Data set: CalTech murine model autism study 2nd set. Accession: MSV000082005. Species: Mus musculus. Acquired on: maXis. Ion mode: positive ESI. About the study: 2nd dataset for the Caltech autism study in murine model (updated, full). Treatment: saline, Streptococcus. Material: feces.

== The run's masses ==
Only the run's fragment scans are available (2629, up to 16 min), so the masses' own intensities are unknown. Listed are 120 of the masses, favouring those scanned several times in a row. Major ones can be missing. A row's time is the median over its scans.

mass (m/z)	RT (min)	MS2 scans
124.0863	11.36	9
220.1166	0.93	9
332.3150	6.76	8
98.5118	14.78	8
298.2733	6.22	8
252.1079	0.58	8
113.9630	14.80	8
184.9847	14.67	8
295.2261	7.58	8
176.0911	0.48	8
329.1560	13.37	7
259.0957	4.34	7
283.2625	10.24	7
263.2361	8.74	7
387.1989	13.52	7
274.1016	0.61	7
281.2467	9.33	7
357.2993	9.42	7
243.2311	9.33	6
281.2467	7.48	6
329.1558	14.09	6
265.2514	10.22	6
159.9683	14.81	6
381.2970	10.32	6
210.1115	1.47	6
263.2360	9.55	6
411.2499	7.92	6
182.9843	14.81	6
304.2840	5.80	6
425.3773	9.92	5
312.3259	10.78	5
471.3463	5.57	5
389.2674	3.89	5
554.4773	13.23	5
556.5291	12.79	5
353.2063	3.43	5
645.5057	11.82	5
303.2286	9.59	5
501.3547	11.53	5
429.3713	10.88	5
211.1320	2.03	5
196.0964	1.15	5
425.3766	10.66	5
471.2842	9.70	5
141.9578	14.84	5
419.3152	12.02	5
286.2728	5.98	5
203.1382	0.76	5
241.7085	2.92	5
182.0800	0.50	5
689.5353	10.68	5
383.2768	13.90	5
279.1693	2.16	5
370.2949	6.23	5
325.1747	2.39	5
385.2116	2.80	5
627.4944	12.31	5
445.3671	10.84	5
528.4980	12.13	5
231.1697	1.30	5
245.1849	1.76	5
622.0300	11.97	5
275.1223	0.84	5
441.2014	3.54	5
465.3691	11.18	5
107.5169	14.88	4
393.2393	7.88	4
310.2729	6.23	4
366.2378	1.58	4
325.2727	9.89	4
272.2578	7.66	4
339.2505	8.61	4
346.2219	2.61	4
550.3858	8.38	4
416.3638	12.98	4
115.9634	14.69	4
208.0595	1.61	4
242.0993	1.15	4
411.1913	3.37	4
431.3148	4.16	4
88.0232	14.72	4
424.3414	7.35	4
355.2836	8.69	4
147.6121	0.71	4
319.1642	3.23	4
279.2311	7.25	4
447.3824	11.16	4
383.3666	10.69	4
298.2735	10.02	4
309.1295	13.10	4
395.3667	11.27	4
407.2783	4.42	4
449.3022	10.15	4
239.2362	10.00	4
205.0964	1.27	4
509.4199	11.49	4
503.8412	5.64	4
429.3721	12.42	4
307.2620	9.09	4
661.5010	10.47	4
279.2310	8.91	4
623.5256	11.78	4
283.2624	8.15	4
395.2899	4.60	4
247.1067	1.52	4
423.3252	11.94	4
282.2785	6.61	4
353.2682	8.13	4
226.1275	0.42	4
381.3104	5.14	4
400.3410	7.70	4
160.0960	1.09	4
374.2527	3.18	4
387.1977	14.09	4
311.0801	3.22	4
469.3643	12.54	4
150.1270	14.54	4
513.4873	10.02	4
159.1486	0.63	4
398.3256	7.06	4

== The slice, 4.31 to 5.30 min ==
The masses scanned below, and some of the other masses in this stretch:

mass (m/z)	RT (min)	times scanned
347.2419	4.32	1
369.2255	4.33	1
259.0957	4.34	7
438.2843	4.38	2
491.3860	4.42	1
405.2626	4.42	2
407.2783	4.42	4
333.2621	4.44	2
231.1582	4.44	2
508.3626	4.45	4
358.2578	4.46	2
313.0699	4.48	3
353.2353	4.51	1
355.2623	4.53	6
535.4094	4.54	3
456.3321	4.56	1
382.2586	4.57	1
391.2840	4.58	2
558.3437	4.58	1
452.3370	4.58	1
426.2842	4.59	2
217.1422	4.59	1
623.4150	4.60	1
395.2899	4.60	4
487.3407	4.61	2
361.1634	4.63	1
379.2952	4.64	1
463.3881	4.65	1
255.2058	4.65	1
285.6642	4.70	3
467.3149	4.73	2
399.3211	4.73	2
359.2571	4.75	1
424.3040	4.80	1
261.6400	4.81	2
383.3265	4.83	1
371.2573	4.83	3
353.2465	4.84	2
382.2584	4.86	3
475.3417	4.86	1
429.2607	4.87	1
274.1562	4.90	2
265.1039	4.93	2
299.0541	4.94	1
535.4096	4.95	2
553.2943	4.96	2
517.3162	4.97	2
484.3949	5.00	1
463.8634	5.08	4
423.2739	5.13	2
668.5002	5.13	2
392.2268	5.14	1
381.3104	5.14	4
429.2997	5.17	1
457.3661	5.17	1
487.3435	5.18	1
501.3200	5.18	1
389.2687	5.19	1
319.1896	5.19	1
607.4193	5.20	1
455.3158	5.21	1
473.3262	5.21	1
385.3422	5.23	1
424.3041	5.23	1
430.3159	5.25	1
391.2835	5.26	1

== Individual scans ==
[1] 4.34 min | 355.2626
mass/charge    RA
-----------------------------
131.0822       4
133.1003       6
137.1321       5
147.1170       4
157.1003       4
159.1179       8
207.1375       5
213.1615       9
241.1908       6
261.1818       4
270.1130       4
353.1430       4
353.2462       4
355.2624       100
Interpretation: Small ions: 157.1003 C12H13+, 147.1170 C11H15+, 137.1321 C10H17+, 133.1003 C10H13+. Formula: undetermined. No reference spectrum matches.

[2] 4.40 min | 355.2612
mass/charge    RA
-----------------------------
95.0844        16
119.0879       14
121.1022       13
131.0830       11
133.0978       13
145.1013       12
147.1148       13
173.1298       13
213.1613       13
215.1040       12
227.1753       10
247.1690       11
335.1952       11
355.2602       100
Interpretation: Ion formula C24H35O2+; adduct and structure open. A better scan would help confirm this.

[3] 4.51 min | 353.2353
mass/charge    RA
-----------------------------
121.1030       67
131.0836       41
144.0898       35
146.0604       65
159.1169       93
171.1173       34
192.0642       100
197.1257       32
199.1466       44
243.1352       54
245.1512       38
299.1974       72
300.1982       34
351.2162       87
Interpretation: Small ions: 159.1169 C12H15+. Formula: undetermined. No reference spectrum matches.

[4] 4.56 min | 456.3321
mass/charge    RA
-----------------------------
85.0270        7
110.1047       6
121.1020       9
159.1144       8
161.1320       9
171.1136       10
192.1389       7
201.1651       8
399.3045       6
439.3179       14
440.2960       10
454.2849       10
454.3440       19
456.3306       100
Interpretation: Small ions: 161.1320 C12H17+. Formula: undetermined. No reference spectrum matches.

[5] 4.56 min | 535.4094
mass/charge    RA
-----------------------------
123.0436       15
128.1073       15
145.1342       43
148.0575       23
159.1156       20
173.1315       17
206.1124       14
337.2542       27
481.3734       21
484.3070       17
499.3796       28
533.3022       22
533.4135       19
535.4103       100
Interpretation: Likely formula C31H54N2O5 ([M+H]+, ion C31H55N2O5+).

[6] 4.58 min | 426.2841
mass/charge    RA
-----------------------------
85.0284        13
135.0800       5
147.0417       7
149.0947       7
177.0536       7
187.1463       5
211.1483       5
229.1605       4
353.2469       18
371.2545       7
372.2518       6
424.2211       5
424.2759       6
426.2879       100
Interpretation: Lipid: CAR 16:3;O2 (C23H39NO6, [M+H]+). The places of the oxygens and of any double bond are not determined.
Peak formulas, by exact mass:
m/z 85.0284 C4H5O2+
m/z 135.0800 C9H11O+
m/z 149.0947 C10H13O+
m/z 177.0536 C10H9O3+
m/z 211.1483 C16H19+
m/z 372.2518 C23H34NO3+ (3 H2O lost)
m/z 426.2879 C23H40NO6+ precursor

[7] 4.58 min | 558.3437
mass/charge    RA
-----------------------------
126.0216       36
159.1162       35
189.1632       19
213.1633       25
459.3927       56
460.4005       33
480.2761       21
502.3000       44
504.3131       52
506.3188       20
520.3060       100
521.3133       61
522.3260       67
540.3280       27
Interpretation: Ion formula C29H52NO7S+; adduct and structure open.

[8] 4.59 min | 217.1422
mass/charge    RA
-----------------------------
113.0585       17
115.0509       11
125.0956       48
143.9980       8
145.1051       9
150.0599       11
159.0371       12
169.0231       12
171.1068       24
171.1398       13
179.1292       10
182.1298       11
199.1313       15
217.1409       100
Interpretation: Losses from the precursor: H2O to 199.1313. Small ions: 125.0956 C8H13O+. Formula: undetermined. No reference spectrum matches.

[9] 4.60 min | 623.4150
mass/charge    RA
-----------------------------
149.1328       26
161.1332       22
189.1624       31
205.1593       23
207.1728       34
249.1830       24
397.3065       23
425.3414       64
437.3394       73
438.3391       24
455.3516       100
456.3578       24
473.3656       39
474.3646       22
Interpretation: Ion formula C35H59O9+; adduct and structure open.

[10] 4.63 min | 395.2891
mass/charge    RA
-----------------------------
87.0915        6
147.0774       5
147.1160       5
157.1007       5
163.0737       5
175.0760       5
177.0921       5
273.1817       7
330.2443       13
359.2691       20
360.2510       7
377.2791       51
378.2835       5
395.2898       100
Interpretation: Best ion formula, uncertain: C22H39N2O4+. A better scan would help confirm this. Confidence 0.81.
Peak formulas, by exact mass:
m/z 87.0915 C4H11N2+
m/z 147.1160 C11H15+
m/z 157.1007 C12H13+
m/z 359.2691 C22H35N2O2+ (2 H2O lost)
m/z 360.2510 C22H34NO3+ (H2O + NH3 lost)
m/z 377.2791 C22H37N2O3+ (H2O lost)
m/z 395.2898 C22H39N2O4+ precursor

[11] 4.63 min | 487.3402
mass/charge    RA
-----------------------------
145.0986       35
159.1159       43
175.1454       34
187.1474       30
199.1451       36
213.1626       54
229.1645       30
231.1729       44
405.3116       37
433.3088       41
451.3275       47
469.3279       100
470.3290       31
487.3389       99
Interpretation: Ion formula C30H47O5+; adduct and structure open.

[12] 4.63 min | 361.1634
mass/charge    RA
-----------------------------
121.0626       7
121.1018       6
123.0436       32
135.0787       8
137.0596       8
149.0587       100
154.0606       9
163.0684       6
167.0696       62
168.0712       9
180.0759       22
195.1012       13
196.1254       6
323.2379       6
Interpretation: Likely formula C20H24O6 ([M+H]+, ion C20H25O6+). Confidence 0.84.
Peak formulas, by exact mass:
m/z 123.0436 C7H7O2+
m/z 137.0596 C8H9O2+
m/z 149.0587 C9H9O2+
m/z 167.0696 C9H11O3+
m/z 195.1012 C11H15O3+

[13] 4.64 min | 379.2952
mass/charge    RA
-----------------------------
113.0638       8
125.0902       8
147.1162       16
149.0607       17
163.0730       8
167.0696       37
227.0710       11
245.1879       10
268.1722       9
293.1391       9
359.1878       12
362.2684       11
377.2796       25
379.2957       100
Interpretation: Best ion formula, uncertain: C22H39N2O3+.

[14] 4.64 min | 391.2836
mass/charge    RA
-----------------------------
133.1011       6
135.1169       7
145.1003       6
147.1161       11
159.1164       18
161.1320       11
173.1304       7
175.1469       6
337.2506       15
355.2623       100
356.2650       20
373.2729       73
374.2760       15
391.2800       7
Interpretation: [M+H-H2O]+ of C24H40O5; probably cholic acid, CC(CCC(=O)O)C1CCC2C3C(O)CC4CC(O)CCC4(C)C3CC(O)C12C or a near isomer. Confidence 0.76.
Ranked candidates:
18% cholic acid, CC(CCC(=O)O)C1CCC2C3C(O)CC4CC(O)CCC4(C)C3CC(O)C12C as [M+H-H2O]+
4% CC(CCC(=O)O)C1CCC2C3CCC4CC(O)CCC4(C)C34OC4CC12C as [M+H]+
4% 3beta-Hydroxy-11-oxo-5beta-cholan-24-oic Acid, CC(CCC(=O)O)C1CCC2C3CCC4CC(O)CCC4(C)C3C(=O)CC12C as [M+H]+
4% CC(CCC(=O)O)C1CCC2C3C(O)CC4CC(O)CCC4(C)C3C(O)CC12C as [M+H-H2O]+
4% 3alpha,12alpha,15alpha-Trihydroxy-5beta-cholan-24-oic Acid, CC(CCC(=O)O)C1CC(O)C2C3CCC4CC(O)CCC4(C)C3CC(O)C12C as [M+H-H2O]+
66% something else
Peak formulas, by exact mass:
m/z 133.1011 C10H13+
m/z 135.1169 C10H15+
m/z 145.1003 C11H13+
m/z 147.1161 C11H15+
m/z 159.1164 C12H15+
m/z 161.1320 C12H17+
m/z 175.1469 C13H19+
m/z 337.2506 C24H33O+ (3 H2O lost)
m/z 355.2623 C24H35O2+ (2 H2O lost)
m/z 373.2729 C24H37O3+ (H2O lost)
m/z 391.2800 C24H39O4+ precursor

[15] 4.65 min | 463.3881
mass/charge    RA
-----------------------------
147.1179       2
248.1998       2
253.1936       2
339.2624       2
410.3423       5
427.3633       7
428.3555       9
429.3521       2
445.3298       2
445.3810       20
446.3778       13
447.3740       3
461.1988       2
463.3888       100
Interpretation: Ion formula C28H51N2O3+; adduct and structure open.

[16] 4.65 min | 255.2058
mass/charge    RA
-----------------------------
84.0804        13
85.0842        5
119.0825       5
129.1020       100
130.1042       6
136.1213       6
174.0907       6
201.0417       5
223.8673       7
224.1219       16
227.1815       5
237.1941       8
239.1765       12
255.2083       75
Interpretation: Formula candidates: C14H27N2O2+, score 0.59. If C14H27N2O2+: fragments: 237.1941 C14H25N2O+, 129.1020 C6H13N2O+, 84.0804 C5H10N+. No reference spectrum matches.

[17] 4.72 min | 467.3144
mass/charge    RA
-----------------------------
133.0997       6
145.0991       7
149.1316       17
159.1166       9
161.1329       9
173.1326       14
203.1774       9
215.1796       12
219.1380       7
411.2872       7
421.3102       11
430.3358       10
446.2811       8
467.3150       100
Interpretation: Ion formula C30H43O4+; adduct and structure open. Confidence 0.95.
Peak formulas, by exact mass:
m/z 133.0997 C10H13+
m/z 149.1316 C11H17+
m/z 159.1166 C12H15+
m/z 173.1326 C13H17+
m/z 215.1796 C16H23+
m/z 219.1380 C14H19O2+
m/z 411.2872 C27H39O3+ (C3H4O lost)
m/z 421.3102 C29H41O2+ (CH2O2 lost)
m/z 467.3150 C30H43O4+ precursor

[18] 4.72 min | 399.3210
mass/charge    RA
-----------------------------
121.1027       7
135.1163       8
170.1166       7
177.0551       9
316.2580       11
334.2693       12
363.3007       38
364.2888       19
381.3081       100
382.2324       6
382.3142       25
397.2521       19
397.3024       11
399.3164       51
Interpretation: Losses from the precursor: 2 H2O to 363.3007. Formula candidates: C22H43N2O4+, score 0.96. The first would be C22H42N2O4 as [M+H]+. If C22H43N2O4+: peaks explained: 381.3081 C22H41N2O3+, 363.3007 C22H39N2O2+, 170.1166 C9H16NO2+, 135.1163 C10H15+. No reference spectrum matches.

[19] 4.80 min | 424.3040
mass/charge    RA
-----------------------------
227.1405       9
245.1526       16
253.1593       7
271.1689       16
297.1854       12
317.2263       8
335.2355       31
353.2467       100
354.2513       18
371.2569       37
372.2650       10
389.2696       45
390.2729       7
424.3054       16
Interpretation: [M+NH4]+ of C24H38O5; probably 7-Ketodeoxycholic acid, CC(CCC(=O)O)C1CCC2C3C(=O)CC4CC(O)CCC4(C)C3CC(O)C12C or a near isomer. Confidence 0.85. Likely class: Steroids and steroid derivatives.
Ranked candidates for C24H38O5 [M+NH4]+:
43% 7-Ketodeoxycholic acid, CC(CCC(=O)O)C1CCC2C3C(=O)CC4CC(O)CCC4(C)C3CC(O)C12C
57% something else
Peak formulas, by exact mass:
m/z 335.2355 C24H31O+
m/z 353.2467 C24H33O2+
m/z 371.2569 C24H35O3+ (2 H2O + NH3 lost)
m/z 372.2650 C24H36O3+•
m/z 424.3054 C24H42NO5+ precursor

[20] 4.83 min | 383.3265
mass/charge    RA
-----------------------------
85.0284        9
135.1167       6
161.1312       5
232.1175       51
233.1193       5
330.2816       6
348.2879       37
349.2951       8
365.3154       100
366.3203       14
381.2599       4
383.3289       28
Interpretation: Likely formula C22H42N2O3 ([M+H]+, ion C22H43N2O3+). Confidence 0.89.
Peak formulas, by exact mass:
m/z 85.0284 C4H5O2+
m/z 135.1167 C10H15+
m/z 161.1312 C12H17+
m/z 348.2879 C22H38NO2+ (H2O + NH3 lost)
m/z 365.3154 C22H41N2O2+ (H2O lost)
m/z 383.3289 C22H43N2O3+ precursor

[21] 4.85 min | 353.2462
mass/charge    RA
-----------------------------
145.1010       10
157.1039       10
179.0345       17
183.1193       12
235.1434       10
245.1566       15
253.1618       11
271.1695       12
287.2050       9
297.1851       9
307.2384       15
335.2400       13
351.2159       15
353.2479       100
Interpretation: Best ion formula, uncertain: C24H33O2+.

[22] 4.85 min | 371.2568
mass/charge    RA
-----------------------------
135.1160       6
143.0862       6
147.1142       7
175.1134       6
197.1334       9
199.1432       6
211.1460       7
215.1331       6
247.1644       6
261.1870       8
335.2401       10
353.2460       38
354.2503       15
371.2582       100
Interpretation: Appears at about the same time as scan 19, and the two masses fit one molecule, C24H38O5, as [M+NH4]+ there and [M+H-2H2O]+ here. The ion is then C24H35O3+.

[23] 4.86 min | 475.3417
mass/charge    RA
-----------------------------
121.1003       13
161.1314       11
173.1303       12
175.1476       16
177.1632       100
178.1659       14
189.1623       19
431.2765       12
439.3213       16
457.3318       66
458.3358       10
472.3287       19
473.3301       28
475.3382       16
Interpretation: Likely formula C29H46O5 ([M+H]+, ion C29H47O5+). Confidence 0.91.
Peak formulas, by exact mass:
m/z 121.1003 C9H13+
m/z 161.1314 C12H17+
m/z 175.1476 C13H19+
m/z 177.1632 C13H21+
m/z 189.1623 C14H21+
m/z 431.2765 C26H39O5+ (C3H8 lost)
m/z 457.3318 C29H45O4+ (H2O lost)
m/z 475.3382 C29H47O5+ precursor

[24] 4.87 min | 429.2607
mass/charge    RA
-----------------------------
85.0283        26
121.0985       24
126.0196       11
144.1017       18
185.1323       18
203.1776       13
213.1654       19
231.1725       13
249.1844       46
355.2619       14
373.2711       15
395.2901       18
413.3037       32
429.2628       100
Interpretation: Appears at about the same time as scan 19, and the two masses fit one molecule, C24H38O5, as [M+NH4]+ there and [M+Na]+ here. [M+Na]+ of C24H38O5; best candidate, uncertain: 7-Ketodeoxycholic acid, CC(CCC(=O)O)C1CCC2C3C(=O)CC4CC(O)CCC4(C)C3CC(O)C12C. A better scan would help confirm this. Confidence 0.53.
Ranked candidates for C24H38O5 [M+Na]+:
53% 7-Ketodeoxycholic acid, CC(CCC(=O)O)C1CCC2C3C(=O)CC4CC(O)CCC4(C)C3CC(O)C12C
6% 6beta,12alpha-Dihydroxy-3-oxo-5beta-cholan-24-oic Acid, CC(CCC(=O)O)C1CCC2C3CC(O)C4CC(=O)CCC4(C)C3CC(O)C12C
5% CC(CCC(=O)O)C1CCC2C3C(=O)CC4CC(O)CCC4(C)C3C(O)CC12C
4% CC(CCC(=O)O)C1CCC2C3C(=O)C(O)C4CC(O)CCC4(C)C3CCC12C
32% something else
Peak formulas, by exact mass:
m/z 85.0283 C4H5O2+
m/z 185.1323 C14H17+
m/z 203.1776 C15H23+
m/z 231.1725 C16H23O+
m/z 249.1844 C16H25O2+
m/z 355.2619 C24H35O2+
m/z 429.2628 C24H38NaO5+ precursor

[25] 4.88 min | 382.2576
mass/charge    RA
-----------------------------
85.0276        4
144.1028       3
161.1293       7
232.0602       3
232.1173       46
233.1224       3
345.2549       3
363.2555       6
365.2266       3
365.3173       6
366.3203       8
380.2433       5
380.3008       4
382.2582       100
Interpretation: Best ion formula, uncertain: C21H36NO5+. A better scan would help confirm this. Confidence 0.81.
Peak formulas, by exact mass:
m/z 85.0276 C4H5O2+
m/z 232.1173 C10H18NO5+
m/z 382.2582 C21H36NO5+ precursor

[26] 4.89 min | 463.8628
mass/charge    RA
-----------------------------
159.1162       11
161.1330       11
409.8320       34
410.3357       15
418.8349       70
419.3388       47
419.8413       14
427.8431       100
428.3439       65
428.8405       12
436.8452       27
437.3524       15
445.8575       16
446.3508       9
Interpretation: Losses from the precursor: 3 H2O to 409.8320. Small ions: 159.1162 C12H15+. Formula: undetermined. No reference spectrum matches.

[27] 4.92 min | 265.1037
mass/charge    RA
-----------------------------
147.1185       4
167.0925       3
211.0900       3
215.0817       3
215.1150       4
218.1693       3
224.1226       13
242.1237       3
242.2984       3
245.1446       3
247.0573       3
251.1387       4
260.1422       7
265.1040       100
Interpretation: Formula: undetermined. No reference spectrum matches.

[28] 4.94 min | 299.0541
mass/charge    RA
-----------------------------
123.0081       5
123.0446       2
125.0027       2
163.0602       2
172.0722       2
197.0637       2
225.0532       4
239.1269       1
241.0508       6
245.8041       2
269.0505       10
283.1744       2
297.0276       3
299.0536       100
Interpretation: Ion formula C16H11O6+; adduct and structure open. A better scan would help confirm this.

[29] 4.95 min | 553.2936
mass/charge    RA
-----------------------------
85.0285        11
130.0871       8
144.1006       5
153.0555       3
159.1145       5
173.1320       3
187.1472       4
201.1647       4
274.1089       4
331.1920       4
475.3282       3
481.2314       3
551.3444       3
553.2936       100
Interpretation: Small ions: 173.1320 C13H17+, 85.0285 C4H5O2+. Formula: undetermined. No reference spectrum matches.

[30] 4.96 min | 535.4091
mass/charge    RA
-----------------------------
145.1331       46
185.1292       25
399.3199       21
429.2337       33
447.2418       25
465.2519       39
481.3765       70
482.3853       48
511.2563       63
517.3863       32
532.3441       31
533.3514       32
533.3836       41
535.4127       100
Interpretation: Losses from the precursor: 3 H2O to 481.3765. Small ions: 145.1331 C7H17N2O+. Formula: undetermined. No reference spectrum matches.

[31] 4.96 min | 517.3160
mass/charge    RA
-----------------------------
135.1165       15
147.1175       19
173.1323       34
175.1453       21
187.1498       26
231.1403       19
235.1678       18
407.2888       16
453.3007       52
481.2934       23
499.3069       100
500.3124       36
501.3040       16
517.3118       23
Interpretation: Best ion formula, uncertain: C30H45O7+.

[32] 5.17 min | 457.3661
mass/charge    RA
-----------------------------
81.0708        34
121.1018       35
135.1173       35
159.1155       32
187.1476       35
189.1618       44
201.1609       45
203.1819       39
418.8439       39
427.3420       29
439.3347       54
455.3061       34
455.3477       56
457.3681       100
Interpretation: Ion formula C30H49O3+; adduct and structure open.

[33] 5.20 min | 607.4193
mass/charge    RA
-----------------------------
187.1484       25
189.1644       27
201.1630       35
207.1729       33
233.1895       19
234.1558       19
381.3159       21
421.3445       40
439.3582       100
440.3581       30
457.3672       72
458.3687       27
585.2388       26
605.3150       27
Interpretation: Formula: undetermined. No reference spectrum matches.

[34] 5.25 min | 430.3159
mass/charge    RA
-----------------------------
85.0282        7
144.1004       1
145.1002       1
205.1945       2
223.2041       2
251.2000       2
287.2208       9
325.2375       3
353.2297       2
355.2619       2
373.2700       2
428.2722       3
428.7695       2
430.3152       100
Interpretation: Lipid: CAR 16:1;O2 (C23H43NO6, [M+H]+). The places of the oxygens and of any double bond are not determined.
Peak formulas, by exact mass:
m/z 85.0282 C4H5O2+
m/z 144.1004 C7H14NO2+
m/z 145.1002 C11H13+
m/z 205.1945 C15H25+
m/z 223.2041 C15H27O+
m/z 251.2000 C16H27O2+
m/z 287.2208 C16H31O4+
m/z 325.2375 C19H33O4+
m/z 353.2297 C20H33O5+
m/z 430.3152 C23H44NO6+ precursor

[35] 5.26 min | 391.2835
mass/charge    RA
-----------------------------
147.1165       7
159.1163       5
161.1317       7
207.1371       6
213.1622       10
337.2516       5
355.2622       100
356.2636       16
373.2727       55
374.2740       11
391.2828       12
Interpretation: Ion formula C24H39O4+; adduct and structure open. Confidence 1.00.
Peak formulas, by exact mass:
m/z 147.1165 C11H15+
m/z 159.1163 C12H15+
m/z 161.1317 C12H17+
m/z 207.1371 C13H19O2+
m/z 213.1622 C16H21+
m/z 337.2516 C24H33O+ (3 H2O lost)
m/z 355.2622 C24H35O2+ (2 H2O lost)
m/z 373.2727 C24H37O3+ (H2O lost)
m/z 391.2828 C24H39O4+ precursor

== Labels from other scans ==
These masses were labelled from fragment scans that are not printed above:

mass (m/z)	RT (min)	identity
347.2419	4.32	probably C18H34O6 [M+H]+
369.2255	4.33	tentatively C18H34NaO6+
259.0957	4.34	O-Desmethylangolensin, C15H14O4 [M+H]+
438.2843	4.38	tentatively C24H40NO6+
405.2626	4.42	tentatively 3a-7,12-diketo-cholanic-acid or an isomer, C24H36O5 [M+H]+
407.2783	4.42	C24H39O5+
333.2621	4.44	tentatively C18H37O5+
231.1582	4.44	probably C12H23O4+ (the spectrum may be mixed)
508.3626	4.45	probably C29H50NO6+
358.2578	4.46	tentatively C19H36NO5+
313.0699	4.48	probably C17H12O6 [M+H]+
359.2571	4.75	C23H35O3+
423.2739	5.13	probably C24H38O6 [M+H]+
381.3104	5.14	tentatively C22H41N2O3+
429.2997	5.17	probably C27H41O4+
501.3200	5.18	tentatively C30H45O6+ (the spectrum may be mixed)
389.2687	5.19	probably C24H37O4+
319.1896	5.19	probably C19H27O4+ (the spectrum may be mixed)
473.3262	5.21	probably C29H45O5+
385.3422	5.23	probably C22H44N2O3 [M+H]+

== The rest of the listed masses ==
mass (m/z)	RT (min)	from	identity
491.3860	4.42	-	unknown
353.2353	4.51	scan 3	unknown
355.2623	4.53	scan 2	probably C24H35O2+
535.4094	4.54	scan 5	probably C31H54N2O5 [M+H]+
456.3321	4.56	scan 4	unknown
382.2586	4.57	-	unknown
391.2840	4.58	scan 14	likely cholic acid or an isomer, C24H40O5 [M+H-H2O]+
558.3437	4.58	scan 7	probably C29H52NO7S+
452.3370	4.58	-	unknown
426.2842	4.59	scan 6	CAR 16:3;O2, C23H39NO6 [M+H]+
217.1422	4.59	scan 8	unknown
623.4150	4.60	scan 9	probably C35H59O9+
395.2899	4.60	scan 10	tentatively C22H39N2O4+
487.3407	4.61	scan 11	probably C30H47O5+
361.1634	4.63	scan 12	probably C20H24O6 [M+H]+
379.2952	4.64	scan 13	tentatively C22H39N2O3+
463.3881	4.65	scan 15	probably C28H51N2O3+
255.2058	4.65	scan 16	unknown
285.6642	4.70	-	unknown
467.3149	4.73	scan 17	C30H43O4+
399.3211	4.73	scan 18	unknown
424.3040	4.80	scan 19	likely 7-Ketodeoxycholic acid or an isomer, C24H38O5 [M+NH4]+
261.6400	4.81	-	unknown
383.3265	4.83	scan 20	probably C22H42N2O3 [M+H]+
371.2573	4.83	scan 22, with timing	probably [M+H-2H2O]+ of the molecule that gives 424.3040 (likely 7-Ketodeoxycholic acid or an isomer)
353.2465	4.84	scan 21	tentatively C24H33O2+
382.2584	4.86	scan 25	tentatively C21H36NO5+
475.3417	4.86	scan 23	probably C29H46O5 [M+H]+
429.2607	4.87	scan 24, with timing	probably [M+Na]+ of the molecule that gives 424.3040 (likely 7-Ketodeoxycholic acid or an isomer)
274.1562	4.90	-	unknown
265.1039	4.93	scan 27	unknown
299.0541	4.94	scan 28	probably C16H11O6+
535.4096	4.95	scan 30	unknown
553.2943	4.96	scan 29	unknown
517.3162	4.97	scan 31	tentatively C30H45O7+
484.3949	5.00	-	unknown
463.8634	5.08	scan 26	unknown
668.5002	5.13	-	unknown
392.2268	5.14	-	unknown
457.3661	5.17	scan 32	probably C30H49O3+
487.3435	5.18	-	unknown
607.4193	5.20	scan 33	unknown
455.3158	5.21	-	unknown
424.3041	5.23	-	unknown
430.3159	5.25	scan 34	CAR 16:1;O2, C23H43NO6 [M+H]+
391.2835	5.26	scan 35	C24H39O4+

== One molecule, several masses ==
- At 4.80 min, 3 masses probably come from one molecule, likely 7-Ketodeoxycholic acid or an isomer (C24H38O5): 424.3040 [M+NH4]+, 429.2607 [M+Na]+ and 371.2573 [M+H-2H2O]+.